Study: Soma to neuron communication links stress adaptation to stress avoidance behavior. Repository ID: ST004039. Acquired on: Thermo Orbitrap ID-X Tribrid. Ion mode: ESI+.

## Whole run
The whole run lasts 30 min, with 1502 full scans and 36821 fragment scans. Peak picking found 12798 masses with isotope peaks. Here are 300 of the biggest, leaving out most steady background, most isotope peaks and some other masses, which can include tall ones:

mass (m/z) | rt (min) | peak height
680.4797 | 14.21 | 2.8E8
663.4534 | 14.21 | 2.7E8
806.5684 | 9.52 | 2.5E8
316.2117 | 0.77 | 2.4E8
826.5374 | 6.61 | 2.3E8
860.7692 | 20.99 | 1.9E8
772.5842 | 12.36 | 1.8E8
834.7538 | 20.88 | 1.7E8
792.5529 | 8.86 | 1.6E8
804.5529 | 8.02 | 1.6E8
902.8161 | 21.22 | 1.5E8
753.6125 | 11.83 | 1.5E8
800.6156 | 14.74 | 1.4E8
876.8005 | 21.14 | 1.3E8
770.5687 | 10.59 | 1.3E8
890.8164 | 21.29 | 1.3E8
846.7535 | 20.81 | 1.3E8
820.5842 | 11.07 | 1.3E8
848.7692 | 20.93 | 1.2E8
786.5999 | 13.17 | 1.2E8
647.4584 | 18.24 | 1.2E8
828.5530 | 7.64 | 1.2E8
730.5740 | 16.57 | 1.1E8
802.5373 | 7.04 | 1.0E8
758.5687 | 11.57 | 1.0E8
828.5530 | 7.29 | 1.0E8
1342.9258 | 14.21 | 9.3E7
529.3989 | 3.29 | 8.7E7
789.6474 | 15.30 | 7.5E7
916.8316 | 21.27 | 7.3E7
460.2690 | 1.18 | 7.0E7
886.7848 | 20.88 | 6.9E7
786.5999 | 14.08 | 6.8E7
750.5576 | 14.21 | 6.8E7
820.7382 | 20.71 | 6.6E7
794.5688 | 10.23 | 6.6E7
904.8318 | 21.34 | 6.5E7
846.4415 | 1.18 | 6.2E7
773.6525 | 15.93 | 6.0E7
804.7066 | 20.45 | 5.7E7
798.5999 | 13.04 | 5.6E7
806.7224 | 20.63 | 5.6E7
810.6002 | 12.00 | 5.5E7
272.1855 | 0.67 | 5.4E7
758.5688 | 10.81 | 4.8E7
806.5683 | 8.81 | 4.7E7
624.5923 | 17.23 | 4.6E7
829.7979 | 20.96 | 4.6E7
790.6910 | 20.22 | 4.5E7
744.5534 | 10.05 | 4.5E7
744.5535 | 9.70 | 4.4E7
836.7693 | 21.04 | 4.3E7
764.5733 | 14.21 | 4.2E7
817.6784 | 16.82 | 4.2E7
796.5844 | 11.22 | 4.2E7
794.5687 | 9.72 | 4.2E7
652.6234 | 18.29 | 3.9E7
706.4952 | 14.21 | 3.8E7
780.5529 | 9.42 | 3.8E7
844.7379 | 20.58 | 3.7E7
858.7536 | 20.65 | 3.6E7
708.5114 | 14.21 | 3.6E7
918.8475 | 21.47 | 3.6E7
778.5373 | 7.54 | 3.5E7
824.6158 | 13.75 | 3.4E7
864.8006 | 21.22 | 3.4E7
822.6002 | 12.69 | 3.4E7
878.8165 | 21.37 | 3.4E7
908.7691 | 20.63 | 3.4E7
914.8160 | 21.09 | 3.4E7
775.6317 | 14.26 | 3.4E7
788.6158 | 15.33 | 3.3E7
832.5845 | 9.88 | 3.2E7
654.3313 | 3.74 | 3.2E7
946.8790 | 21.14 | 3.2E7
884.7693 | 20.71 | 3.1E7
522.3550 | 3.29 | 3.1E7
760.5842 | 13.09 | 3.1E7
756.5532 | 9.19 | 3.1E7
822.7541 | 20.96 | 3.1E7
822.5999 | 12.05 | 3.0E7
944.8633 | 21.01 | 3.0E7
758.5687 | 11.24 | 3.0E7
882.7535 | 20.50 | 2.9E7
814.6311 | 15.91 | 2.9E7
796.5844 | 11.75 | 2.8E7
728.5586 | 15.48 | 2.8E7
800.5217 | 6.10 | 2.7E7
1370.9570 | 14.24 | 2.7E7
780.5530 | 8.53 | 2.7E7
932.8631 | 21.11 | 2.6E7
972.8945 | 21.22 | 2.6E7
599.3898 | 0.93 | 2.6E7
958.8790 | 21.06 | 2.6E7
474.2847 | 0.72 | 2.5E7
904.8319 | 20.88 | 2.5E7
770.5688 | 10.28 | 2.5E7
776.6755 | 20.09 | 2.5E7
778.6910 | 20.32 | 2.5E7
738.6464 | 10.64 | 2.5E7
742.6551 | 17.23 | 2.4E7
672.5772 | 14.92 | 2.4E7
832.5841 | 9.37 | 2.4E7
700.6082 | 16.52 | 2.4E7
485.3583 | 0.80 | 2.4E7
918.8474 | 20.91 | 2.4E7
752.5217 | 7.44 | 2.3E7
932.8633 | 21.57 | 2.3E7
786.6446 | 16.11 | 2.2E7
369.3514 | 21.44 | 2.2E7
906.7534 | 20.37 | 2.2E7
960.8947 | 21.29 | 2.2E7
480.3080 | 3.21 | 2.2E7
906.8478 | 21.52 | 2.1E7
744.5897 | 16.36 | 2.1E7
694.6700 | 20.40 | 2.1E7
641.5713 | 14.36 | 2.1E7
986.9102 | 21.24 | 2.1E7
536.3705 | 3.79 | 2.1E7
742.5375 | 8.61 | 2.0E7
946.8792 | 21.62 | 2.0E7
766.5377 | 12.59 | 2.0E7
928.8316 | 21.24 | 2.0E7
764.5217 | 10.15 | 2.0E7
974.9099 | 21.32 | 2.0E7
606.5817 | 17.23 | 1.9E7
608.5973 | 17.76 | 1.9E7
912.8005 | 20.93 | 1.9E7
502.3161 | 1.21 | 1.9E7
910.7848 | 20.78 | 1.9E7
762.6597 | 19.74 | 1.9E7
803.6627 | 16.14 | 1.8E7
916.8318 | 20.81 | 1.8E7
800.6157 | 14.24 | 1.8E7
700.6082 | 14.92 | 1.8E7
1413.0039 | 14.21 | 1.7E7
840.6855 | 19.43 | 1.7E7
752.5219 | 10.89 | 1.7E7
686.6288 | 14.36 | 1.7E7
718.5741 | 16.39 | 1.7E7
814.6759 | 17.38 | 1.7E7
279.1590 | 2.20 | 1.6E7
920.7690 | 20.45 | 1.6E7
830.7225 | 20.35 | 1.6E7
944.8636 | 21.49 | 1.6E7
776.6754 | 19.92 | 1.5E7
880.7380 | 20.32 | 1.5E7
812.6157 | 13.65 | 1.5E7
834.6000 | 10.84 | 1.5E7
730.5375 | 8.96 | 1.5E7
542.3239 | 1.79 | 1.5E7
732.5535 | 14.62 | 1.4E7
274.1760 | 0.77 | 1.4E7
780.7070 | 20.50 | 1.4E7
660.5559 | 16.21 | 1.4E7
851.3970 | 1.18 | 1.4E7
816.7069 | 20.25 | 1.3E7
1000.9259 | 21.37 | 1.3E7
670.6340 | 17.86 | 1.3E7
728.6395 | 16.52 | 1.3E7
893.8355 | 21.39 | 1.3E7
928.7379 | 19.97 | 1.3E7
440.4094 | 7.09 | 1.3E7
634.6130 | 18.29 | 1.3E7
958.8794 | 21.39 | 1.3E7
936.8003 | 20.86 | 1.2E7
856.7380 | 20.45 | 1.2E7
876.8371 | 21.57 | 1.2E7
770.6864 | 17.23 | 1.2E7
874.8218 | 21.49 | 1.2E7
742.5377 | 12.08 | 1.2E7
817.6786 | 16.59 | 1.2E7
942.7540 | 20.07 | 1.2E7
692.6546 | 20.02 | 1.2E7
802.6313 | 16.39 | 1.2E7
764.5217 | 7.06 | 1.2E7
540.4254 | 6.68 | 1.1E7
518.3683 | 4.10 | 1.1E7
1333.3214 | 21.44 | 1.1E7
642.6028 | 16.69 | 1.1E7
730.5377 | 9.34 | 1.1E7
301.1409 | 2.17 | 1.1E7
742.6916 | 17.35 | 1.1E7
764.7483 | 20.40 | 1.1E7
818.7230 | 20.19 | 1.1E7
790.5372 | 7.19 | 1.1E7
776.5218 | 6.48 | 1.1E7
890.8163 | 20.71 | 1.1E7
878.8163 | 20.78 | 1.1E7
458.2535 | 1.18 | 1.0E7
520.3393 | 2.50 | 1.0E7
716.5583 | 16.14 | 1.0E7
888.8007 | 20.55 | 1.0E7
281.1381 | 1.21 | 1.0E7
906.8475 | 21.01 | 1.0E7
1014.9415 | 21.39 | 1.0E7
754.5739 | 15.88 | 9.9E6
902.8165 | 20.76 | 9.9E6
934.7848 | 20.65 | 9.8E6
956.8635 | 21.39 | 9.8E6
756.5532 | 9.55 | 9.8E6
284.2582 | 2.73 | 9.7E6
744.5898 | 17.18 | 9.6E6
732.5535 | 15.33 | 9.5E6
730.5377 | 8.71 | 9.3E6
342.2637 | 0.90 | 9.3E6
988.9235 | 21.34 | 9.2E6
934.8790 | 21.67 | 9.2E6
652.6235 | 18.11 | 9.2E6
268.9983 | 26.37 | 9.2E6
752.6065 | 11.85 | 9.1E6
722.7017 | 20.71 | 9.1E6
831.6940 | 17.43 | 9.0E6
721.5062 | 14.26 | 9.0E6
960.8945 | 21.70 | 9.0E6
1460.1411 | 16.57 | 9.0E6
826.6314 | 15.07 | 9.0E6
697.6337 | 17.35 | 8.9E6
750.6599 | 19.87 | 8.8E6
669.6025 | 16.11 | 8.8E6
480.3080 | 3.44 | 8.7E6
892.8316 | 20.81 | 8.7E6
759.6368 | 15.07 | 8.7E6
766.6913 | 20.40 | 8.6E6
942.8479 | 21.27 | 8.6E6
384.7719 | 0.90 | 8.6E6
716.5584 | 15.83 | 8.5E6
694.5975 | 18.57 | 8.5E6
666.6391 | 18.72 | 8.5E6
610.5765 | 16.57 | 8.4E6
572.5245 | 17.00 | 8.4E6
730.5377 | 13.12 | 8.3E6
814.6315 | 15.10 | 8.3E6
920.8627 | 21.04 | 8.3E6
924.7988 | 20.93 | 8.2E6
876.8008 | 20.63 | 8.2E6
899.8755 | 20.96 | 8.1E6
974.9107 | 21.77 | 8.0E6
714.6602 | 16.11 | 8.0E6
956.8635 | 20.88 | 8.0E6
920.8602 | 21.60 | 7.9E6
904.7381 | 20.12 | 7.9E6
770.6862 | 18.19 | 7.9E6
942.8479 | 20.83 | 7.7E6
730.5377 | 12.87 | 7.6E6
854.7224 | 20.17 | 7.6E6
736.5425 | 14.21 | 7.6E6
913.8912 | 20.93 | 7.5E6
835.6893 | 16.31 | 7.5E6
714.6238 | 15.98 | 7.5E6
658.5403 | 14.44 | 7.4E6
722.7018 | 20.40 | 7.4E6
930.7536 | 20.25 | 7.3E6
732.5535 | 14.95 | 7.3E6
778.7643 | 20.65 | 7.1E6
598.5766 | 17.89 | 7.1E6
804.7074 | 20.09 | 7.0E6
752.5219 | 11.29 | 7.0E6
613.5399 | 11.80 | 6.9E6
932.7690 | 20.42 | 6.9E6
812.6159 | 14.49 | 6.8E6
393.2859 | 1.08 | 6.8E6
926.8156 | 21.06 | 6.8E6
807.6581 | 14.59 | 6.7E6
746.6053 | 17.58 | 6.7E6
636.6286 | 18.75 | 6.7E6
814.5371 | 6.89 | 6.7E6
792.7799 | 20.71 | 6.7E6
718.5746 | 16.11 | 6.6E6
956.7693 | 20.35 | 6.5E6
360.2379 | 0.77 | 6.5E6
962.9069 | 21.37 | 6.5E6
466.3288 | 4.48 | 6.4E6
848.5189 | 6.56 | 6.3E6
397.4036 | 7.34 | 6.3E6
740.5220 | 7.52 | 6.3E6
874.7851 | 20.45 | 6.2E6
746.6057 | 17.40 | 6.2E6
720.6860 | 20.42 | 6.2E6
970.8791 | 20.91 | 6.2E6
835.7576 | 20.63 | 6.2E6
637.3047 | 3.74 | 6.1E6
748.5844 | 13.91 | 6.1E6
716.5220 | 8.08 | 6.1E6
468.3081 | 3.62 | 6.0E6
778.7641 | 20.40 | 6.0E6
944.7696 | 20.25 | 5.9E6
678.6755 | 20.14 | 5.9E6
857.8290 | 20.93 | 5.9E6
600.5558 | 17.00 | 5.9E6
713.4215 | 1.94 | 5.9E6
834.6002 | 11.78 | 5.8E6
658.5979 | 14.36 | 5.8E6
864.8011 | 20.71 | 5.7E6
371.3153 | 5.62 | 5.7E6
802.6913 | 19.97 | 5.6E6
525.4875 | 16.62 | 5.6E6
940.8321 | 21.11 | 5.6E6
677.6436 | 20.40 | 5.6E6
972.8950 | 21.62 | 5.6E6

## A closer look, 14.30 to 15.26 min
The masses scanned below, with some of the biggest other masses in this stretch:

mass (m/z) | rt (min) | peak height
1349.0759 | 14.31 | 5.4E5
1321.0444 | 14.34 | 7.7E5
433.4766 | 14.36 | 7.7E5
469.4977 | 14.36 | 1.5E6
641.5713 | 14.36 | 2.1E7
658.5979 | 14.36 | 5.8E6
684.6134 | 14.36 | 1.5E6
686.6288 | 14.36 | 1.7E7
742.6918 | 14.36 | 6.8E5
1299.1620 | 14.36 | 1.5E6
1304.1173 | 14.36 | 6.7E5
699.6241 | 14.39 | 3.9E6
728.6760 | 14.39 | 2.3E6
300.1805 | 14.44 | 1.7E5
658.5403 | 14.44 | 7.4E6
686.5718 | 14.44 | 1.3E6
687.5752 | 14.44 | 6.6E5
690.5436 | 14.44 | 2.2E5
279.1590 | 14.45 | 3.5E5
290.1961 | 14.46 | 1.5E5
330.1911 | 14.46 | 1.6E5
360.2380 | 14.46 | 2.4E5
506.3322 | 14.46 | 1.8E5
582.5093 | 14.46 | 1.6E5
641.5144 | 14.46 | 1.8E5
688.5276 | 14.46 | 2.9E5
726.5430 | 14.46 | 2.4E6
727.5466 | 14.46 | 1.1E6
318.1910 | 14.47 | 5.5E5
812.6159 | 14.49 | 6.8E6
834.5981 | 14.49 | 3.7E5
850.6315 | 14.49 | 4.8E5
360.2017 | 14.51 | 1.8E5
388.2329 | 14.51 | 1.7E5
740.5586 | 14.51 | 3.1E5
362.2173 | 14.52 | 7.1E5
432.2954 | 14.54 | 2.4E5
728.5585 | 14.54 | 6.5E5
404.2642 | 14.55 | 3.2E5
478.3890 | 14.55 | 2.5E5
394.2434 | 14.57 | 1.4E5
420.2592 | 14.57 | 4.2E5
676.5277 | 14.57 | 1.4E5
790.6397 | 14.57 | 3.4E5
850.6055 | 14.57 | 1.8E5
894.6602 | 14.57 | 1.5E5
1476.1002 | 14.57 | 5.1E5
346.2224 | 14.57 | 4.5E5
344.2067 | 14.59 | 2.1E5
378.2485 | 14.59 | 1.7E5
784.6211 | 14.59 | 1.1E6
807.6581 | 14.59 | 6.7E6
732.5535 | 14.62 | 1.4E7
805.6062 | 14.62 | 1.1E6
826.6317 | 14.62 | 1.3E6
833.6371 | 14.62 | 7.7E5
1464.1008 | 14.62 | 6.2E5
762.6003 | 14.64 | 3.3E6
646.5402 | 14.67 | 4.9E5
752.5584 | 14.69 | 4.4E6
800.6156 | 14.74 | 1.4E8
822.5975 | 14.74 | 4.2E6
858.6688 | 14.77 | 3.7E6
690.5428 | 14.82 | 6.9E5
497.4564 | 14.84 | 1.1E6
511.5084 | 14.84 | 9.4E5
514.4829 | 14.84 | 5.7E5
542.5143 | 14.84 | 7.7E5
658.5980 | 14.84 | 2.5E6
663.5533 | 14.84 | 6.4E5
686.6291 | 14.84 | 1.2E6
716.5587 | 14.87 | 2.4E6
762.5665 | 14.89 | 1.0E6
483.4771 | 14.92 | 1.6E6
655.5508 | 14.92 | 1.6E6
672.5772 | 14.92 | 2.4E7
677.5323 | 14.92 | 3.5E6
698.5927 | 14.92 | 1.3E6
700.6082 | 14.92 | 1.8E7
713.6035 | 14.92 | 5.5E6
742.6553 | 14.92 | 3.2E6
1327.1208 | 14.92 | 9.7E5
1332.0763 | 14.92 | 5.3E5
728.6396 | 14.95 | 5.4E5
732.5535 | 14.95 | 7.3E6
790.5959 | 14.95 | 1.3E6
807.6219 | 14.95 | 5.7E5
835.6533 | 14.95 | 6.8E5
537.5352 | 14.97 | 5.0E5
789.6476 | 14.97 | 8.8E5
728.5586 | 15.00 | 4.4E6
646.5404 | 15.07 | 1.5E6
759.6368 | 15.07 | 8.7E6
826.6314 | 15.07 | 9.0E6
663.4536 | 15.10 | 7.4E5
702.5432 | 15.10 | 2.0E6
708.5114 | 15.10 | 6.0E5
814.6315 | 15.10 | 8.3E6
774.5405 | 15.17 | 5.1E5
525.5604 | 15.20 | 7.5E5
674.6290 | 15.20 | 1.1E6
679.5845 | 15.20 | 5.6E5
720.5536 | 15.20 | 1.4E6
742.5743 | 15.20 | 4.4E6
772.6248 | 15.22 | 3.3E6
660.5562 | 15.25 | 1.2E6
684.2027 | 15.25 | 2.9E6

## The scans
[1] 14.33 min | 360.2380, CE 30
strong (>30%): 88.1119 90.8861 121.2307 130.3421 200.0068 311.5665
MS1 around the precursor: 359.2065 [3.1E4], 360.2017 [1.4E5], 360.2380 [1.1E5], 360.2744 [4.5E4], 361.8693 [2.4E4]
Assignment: Tentative composition C18H34NO6+. Another ion of the same compound would help confirm this. Much of the strong signal is not assigned to this ion. The spectrum may be mixed.

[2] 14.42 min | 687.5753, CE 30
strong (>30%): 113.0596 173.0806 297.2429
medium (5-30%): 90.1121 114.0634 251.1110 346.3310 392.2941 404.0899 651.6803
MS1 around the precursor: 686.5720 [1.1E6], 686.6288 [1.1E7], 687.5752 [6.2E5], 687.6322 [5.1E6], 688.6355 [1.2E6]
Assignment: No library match. Formula: undetermined. Small ions: 173.0806 C8H13O4+, 113.0596 C6H9O2+. The spectrum may be mixed.

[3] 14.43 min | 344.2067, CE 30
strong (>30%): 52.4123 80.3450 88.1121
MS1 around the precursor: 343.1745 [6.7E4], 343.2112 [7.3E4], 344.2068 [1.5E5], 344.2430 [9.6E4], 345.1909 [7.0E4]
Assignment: Tentative composition C17H30NO6+. Another ion of the same compound would help confirm this. The spectrum may be mixed.

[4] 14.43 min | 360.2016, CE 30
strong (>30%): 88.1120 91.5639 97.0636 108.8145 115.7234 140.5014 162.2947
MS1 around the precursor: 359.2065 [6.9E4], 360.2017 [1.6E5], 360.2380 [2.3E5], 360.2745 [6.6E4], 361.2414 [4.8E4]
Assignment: The ion is C17H30NO7+. Another ion of the same compound would help confirm this. Much of the strong signal is not assigned to this ion. The spectrum may be mixed.

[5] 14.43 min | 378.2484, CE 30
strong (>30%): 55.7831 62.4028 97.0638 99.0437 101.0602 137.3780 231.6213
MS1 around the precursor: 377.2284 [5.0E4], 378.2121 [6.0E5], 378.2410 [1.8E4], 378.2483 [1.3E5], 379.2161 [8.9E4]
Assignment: Fragments: 101.0602 C5H9O2+, 99.0437 C5H7O2+, 97.0638 C6H9O+. The ion is C18H36NO7+. Much of the strong signal is not assigned to this ion. The spectrum may be mixed.

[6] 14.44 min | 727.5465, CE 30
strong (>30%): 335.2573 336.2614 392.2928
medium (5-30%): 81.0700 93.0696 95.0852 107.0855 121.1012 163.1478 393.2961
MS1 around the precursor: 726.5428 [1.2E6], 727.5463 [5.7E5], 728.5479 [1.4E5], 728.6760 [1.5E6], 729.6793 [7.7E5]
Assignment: Tentative composition C41H77NO7P+. Class: Glycerophospholipids. What was isolated is the M+1 isotope of that ion.

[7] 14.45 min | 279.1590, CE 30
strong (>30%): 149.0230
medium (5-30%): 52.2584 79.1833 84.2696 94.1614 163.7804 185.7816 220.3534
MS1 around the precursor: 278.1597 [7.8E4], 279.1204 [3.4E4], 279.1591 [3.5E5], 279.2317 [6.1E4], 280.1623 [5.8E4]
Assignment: C16H23O4+; most likely C16H22O4 as [M+H]+. No structure assigned. Class: Benzene and substituted derivatives. This scan alone may not settle the call.
Structure candidates for C16H22O4 [M+H]+, most likely first:
Dibutyl phthalate, CCCCOC(=O)c1ccccc1C(=O)OCCCC 0.29
Diisobutyl phthalate, CC(C)COC(=O)c1ccccc1C(=O)OCC(C)C 0.13
Octyl hydrogen phthalate, CCCCCCCCOC(=O)c1ccccc1C(=O)O 0.03
2-Methyl butyl propyl phthalate, CCCOC(=O)c1ccccc1C(=O)OCC(C)CC 0.03
none of these 0.52

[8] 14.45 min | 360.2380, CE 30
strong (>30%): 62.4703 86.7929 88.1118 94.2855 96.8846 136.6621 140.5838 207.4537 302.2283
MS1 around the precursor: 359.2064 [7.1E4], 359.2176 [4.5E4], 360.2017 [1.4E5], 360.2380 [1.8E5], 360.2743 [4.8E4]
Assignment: Tentative composition C18H34NO6+. Another ion of the same compound would help confirm this. Much of the strong signal is not assigned to this ion. The spectrum may be mixed.

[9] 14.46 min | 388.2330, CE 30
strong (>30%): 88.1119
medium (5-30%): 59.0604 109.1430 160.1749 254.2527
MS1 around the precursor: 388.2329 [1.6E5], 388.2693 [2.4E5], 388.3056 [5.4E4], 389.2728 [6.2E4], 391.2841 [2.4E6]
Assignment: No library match. Formula: undetermined. Small ions: 88.1119 C5H14N+, 59.0604 C2H7N2+. The spectrum may be mixed.

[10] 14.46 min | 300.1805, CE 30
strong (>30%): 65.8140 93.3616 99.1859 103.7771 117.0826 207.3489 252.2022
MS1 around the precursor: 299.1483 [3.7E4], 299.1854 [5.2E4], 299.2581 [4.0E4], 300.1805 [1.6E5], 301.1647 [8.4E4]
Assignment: Tentative composition C15H26NO5+. This scan alone may not settle the call. Much of the strong signal is not assigned to this ion.

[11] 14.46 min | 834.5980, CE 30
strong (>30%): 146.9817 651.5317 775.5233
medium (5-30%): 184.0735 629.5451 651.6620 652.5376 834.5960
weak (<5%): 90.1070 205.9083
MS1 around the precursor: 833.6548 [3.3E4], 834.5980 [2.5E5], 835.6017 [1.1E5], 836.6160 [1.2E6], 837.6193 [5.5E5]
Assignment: Fragments: 775.5233 C43H77NaO8P+, 629.5451 C39H74NaO4+, 146.9817 C2H5NaO4P+. Tentative composition C46H86NNaO8P+. Class: Glycerophospholipids.

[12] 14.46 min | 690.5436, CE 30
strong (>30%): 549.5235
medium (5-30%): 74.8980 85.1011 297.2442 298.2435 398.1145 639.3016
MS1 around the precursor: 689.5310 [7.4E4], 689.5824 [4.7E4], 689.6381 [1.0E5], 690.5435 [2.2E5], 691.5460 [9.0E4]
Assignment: Peaks explained: 549.5235 C36H69O3+, 85.1011 C6H13+. A weak lead: PE O-33:1, C38H76NO7P, [M+H]+.

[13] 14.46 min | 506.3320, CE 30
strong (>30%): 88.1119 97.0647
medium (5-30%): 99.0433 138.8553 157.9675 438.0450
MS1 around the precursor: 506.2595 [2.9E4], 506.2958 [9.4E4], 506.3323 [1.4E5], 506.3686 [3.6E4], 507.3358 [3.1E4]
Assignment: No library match. Ranked ion formulas (unconfirmed): C25H48NO9+, score 0.22. Small ions: 97.0647 C6H9O+, 88.1119 C5H14N+. The spectrum may be mixed.

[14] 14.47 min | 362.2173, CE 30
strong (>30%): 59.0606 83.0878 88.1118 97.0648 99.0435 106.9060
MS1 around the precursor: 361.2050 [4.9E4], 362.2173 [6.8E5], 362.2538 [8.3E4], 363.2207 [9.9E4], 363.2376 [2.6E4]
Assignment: The ion is C17H32NO7+. This scan alone may not settle the call.

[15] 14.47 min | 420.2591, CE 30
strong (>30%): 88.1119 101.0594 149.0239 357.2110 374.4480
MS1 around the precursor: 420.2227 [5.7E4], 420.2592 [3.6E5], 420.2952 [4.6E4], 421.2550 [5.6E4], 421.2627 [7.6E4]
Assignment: Tentative composition C20H38NO8+. Another ion of the same compound would help confirm this.

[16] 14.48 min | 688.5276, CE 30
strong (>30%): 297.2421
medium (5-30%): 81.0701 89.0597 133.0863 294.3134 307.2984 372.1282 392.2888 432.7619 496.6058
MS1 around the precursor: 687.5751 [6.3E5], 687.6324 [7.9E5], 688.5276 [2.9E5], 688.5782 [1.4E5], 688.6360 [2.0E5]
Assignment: Fragment formulas: 307.2984 C21H39O+, 297.2421 C18H33O3+, 81.0701 C6H9+. The ion is C38H75NO7P+. Class: Glycerophospholipids.

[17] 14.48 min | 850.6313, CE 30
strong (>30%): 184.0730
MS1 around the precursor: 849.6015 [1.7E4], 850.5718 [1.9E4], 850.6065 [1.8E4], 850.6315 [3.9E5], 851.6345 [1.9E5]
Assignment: C49H89NO8P+; most likely C49H88NO8P as [M+H]+. No structure assigned. Class: Glycerophospholipids.

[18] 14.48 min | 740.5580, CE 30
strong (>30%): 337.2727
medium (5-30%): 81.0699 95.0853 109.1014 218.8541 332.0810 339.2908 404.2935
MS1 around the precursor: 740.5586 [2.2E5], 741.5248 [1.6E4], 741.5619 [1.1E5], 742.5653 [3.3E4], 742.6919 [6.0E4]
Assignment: Assigned product ions: 404.2935 C28H38NO+, 337.2727 C21H37O3+. The ion is C42H79NO7P+. Class: Glycerophospholipids.

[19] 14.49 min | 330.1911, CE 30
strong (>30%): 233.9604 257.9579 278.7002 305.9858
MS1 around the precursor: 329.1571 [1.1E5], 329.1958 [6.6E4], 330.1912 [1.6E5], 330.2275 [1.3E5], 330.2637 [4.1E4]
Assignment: Tentative composition C16H28NO6+. This scan alone may not settle the call. Much of the strong signal is not assigned to this ion. The spectrum may be mixed.

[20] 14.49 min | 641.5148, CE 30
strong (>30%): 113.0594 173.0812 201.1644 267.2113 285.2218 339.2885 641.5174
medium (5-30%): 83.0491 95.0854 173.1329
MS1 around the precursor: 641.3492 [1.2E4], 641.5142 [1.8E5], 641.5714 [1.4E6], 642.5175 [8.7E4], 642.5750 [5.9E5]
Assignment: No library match. Formula: undetermined. Small ions: 113.0594 C6H9O2+, 95.0854 C7H11+, 83.0491 C5H7O+. The spectrum may be mixed.

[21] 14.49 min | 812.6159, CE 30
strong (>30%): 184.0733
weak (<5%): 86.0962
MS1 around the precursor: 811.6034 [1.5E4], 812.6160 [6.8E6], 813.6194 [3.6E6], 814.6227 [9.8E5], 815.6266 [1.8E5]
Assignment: Lipid PC 38:3 (C46H86NO8P, [M+H]+); chains and positions are not fixed.

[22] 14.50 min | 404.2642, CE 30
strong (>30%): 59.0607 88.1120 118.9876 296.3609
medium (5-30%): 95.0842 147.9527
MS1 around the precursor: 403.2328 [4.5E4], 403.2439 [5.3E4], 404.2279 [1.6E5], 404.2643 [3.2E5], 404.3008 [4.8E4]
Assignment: Tentative composition C20H38NO7+. This scan alone may not settle the call.

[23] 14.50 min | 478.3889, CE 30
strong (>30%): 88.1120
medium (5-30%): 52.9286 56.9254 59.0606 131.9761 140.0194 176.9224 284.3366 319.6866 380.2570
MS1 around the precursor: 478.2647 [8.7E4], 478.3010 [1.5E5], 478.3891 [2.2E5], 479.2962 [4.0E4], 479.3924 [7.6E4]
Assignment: Tentative composition C29H52NO4+. Class: Steroids and steroid derivatives. This scan alone may not settle the call. The spectrum may be mixed.

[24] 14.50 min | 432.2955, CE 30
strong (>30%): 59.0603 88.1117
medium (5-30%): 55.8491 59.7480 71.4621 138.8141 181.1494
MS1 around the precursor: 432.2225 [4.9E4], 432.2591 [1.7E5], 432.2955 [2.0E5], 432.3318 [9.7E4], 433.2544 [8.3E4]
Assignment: Tentative composition C22H42NO7+. This scan alone may not settle the call. Much of the strong signal is not assigned to this ion. The spectrum may be mixed.

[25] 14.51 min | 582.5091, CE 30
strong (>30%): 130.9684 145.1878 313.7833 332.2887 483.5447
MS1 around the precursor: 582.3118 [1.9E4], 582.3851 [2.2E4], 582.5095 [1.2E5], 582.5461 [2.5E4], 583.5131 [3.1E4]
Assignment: Reads as inorganic or metal-containing ion.

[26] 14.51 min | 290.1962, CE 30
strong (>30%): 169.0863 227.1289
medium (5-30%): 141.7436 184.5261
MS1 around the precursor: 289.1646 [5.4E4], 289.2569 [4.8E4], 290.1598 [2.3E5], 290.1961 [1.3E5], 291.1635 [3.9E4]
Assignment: Tentative composition C14H28NO5+. This scan alone may not settle the call. Much of the strong signal is not assigned to this ion. The spectrum may be mixed.

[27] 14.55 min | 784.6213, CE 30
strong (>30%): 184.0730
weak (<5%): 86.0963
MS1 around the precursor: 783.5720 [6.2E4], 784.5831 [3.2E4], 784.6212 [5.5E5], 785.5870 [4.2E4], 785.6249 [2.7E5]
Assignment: The ion is C45H87NO7P+. Class: Glycerophospholipids.

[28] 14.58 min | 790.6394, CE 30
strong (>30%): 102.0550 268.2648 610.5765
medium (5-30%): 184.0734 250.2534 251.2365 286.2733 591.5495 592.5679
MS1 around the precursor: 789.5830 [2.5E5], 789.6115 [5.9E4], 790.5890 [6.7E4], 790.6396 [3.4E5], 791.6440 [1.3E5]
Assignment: Fragments: 610.5765 C38H76NO4+, 102.0550 C4H8NO2+. C44H88NO10+; most likely C44H87NO10 as [M+H]+. No structure assigned. Class: Fatty Acyls.

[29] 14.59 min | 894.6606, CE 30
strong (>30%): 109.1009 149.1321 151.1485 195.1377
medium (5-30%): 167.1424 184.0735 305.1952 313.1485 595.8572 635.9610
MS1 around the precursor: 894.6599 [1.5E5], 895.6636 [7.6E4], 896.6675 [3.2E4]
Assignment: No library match. Formula: undetermined. Small ions: 167.1424 C11H19O+, 149.1321 C11H17+, 109.1009 C8H13+.

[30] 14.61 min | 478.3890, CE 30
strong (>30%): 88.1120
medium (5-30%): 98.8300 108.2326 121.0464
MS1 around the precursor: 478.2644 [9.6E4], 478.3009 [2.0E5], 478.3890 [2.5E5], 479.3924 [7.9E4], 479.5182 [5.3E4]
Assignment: Tentative composition C29H52NO4+. This scan alone may not settle the call. The spectrum may be mixed.

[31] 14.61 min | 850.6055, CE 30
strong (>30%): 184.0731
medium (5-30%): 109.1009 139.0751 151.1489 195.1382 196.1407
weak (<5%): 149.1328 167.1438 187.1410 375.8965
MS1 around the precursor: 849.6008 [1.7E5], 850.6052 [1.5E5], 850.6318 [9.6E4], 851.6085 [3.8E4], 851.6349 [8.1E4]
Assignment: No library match. Formula: undetermined. Small ions: 139.0751 C8H11O2+, 109.1009 C8H13+.

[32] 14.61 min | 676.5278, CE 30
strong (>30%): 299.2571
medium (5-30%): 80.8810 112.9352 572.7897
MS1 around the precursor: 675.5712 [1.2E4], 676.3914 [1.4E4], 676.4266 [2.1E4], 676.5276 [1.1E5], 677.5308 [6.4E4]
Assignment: Tentative composition C37H75NO7P+. Class: Glycerophospholipids.

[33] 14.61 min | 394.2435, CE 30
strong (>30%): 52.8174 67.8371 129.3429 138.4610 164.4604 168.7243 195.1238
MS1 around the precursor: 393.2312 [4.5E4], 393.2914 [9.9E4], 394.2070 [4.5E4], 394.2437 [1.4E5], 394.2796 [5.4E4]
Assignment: Tentative composition C18H36NO8+. Another ion of the same compound would help confirm this. Much of the strong signal is not assigned to this ion. The spectrum may be mixed.

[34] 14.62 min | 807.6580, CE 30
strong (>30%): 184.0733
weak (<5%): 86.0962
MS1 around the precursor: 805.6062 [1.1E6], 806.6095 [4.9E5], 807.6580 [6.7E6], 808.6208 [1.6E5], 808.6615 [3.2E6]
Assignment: The ion is C44H92N2O8P+. Class: Glycerophospholipids.

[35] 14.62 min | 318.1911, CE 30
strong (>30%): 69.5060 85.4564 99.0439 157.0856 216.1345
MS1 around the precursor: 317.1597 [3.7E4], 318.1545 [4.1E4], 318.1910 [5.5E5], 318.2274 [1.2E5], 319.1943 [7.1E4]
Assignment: Fragments: 157.0856 C8H13O3+, 99.0439 C5H7O2+. Tentative composition C15H28NO6+.

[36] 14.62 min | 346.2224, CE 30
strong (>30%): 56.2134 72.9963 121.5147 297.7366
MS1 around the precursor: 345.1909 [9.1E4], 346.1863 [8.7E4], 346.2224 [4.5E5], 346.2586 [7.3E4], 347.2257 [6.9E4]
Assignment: Tentative composition C17H32NO6+. This scan alone may not settle the call. Much of the strong signal is not assigned to this ion.

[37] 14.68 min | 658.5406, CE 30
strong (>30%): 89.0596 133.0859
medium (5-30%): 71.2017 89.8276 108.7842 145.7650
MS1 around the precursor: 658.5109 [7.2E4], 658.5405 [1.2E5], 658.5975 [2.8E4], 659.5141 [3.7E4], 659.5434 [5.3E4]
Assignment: Tentative composition C41H72NO5+.

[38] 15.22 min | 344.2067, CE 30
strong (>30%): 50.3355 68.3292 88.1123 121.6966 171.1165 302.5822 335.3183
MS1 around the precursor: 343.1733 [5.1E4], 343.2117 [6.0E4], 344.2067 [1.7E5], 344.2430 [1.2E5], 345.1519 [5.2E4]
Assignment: Tentative composition C17H30NO6+. Another ion of the same compound would help confirm this. Much of the strong signal is not assigned to this ion. The spectrum may be mixed.

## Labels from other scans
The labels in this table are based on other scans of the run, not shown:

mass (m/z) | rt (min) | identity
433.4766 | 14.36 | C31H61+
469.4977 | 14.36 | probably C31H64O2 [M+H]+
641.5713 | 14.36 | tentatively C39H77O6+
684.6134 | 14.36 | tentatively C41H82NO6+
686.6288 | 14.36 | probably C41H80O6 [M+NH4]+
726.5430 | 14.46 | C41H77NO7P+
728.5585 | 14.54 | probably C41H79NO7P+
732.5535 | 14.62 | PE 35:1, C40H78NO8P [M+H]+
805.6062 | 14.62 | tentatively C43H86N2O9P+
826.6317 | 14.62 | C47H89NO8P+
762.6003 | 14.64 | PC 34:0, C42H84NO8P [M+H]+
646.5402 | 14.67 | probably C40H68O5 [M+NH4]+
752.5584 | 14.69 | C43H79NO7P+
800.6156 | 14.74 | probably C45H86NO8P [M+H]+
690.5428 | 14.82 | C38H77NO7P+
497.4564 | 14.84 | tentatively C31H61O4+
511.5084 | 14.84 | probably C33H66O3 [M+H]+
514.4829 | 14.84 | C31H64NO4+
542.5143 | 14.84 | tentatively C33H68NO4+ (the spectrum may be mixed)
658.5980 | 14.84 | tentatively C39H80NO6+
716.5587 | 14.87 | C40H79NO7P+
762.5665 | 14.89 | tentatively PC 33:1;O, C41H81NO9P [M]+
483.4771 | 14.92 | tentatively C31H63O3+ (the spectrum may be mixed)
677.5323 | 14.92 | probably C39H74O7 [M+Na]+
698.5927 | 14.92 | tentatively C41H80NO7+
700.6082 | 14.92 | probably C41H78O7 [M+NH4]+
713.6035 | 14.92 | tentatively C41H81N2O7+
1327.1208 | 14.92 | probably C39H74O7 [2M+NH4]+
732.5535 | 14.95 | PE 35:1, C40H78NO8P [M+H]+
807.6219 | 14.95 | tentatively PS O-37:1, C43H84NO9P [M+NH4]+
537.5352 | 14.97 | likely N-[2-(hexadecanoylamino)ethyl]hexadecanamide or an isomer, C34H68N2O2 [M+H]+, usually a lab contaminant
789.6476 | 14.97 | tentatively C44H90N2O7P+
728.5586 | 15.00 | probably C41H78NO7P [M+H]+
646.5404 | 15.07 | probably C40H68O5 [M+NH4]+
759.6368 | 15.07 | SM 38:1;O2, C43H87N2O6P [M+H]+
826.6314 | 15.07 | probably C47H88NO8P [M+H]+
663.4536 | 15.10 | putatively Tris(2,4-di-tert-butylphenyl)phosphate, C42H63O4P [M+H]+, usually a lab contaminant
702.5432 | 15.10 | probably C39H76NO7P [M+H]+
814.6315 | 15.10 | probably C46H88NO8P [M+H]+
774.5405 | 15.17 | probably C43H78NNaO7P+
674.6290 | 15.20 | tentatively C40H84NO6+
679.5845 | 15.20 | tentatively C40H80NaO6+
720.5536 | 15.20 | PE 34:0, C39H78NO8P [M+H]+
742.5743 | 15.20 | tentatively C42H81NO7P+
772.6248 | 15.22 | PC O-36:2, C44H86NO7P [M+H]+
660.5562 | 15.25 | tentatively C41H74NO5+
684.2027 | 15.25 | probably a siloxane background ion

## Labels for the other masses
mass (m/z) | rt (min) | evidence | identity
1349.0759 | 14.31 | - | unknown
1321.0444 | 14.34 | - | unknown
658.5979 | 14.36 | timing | probably [M+NH4]+ of the molecule that gives 641.5713 (tentatively C39H76O6)
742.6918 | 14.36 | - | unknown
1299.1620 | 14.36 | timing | probably [2M+NH4]+ of the molecule that gives 641.5713 (tentatively C39H76O6)
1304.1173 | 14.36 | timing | probably [2M+Na]+ of the molecule that gives 641.5713 (tentatively C39H76O6)
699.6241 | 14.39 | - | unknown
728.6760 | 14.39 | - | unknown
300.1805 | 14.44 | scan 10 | tentatively C15H26NO5+ (the spectrum may be mixed)
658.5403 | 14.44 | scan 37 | tentatively C41H72NO5+
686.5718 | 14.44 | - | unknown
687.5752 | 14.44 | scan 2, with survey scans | probably an isotope peak of 686.5718
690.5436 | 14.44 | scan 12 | tentatively PE O-33:1, C38H76NO7P [M+H]+
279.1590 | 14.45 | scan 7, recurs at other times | probably C16H22O4 [M+H]+ (perhaps background, or a peak's tail)
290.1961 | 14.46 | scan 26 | tentatively C14H28NO5+ (the spectrum may be mixed)
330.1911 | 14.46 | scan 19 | tentatively C16H28NO6+ (the spectrum may be mixed)
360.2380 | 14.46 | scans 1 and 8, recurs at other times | tentatively C18H34NO6+ (the spectrum may be mixed) (perhaps background, or a peak's tail)
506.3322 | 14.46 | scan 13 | unknown
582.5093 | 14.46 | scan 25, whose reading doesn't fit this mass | unknown
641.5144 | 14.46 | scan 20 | unknown
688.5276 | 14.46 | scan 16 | C38H75NO7P+
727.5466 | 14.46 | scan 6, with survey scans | probably an isotope peak of 726.5430
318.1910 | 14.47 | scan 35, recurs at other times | tentatively C15H28NO6+ (perhaps background, or a peak's tail)
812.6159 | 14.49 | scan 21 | PC 38:3, C46H86NO8P [M+H]+
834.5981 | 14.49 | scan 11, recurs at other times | tentatively C46H86NNaO8P+ (perhaps background, or a peak's tail)
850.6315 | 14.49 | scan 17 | probably C49H88NO8P [M+H]+
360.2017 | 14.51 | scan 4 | probably C17H30NO7+ (the spectrum may be mixed)
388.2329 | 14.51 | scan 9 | unknown
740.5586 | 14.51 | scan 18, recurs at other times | C42H79NO7P+ (perhaps background, or a peak's tail)
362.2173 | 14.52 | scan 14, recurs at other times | probably C17H32NO7+ (perhaps background, or a peak's tail)
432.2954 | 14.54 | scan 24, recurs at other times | tentatively C22H42NO7+ (the spectrum may be mixed) (perhaps background, or a peak's tail)
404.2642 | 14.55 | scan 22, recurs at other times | tentatively C20H38NO7+ (perhaps background, or a peak's tail)
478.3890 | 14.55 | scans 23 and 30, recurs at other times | tentatively C29H52NO4+ (the spectrum may be mixed) (perhaps background, or a peak's tail)
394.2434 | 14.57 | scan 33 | tentatively C18H36NO8+ (the spectrum may be mixed)
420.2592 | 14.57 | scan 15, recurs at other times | tentatively C20H38NO8+ (perhaps background, or a peak's tail)
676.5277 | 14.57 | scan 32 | tentatively C37H75NO7P+
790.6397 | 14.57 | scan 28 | probably C44H87NO10 [M+H]+
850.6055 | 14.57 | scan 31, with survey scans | probably an isotope peak of 849.6018
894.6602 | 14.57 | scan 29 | unknown
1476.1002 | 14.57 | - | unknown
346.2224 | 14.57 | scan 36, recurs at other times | tentatively C17H32NO6+ (the spectrum may be mixed) (perhaps background, or a peak's tail)
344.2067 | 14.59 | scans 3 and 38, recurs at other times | tentatively C17H30NO6+ (the spectrum may be mixed) (perhaps background, or a peak's tail)
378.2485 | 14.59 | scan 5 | probably C18H36NO7+ (the spectrum may be mixed)
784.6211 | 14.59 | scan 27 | C45H87NO7P+
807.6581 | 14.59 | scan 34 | C44H92N2O8P+
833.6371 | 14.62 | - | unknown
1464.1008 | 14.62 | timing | probably [2M+H]+ of the molecule that gives 732.5535 (PE 35:1)
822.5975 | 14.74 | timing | probably [M+Na]+ of the molecule that gives 800.6156 (C45H86NO8P)
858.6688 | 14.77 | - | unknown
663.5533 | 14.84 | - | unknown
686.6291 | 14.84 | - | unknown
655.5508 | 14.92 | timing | probably [M+H]+ of the molecule that gives 677.5323 (C39H74O7)
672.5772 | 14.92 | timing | probably [M+NH4]+ of the molecule that gives 677.5323 (C39H74O7)
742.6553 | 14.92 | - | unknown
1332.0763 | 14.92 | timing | probably [2M+Na]+ of the molecule that gives 677.5323 (C39H74O7)
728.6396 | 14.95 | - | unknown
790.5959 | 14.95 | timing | probably [M+H]+ of the molecule that gives 807.6219 (tentatively PS O-37:1)
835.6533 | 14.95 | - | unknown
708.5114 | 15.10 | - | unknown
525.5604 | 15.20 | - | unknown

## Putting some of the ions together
- At 14.36 min, 4 masses probably come from one molecule, C39H76O6: 641.5713 [M+H]+, 658.5979 [M+NH4]+, 1304.1173 [2M+Na]+ and 1299.1620 [2M+NH4]+.
- At 14.62 min, 2 masses probably come from one molecule, PE 35:1 (C40H78NO8P): 732.5535 [M+H]+ and 1464.1008 [2M+H]+.
- At 14.74 min, 2 masses probably come from one molecule, C45H86NO8P: 800.6156 [M+H]+ and 822.5975 [M+Na]+.
- At 14.92 min, 4 masses probably come from one molecule, C39H74O7: 677.5323 [M+Na]+, 655.5508 [M+H]+, 672.5772 [M+NH4]+ and 1332.0763 [2M+Na]+.
- At 14.95 min, 2 masses probably come from one molecule, tentatively PS O-37:1 (C43H84NO9P): 807.6219 [M+NH4]+ and 790.5959 [M+H]+.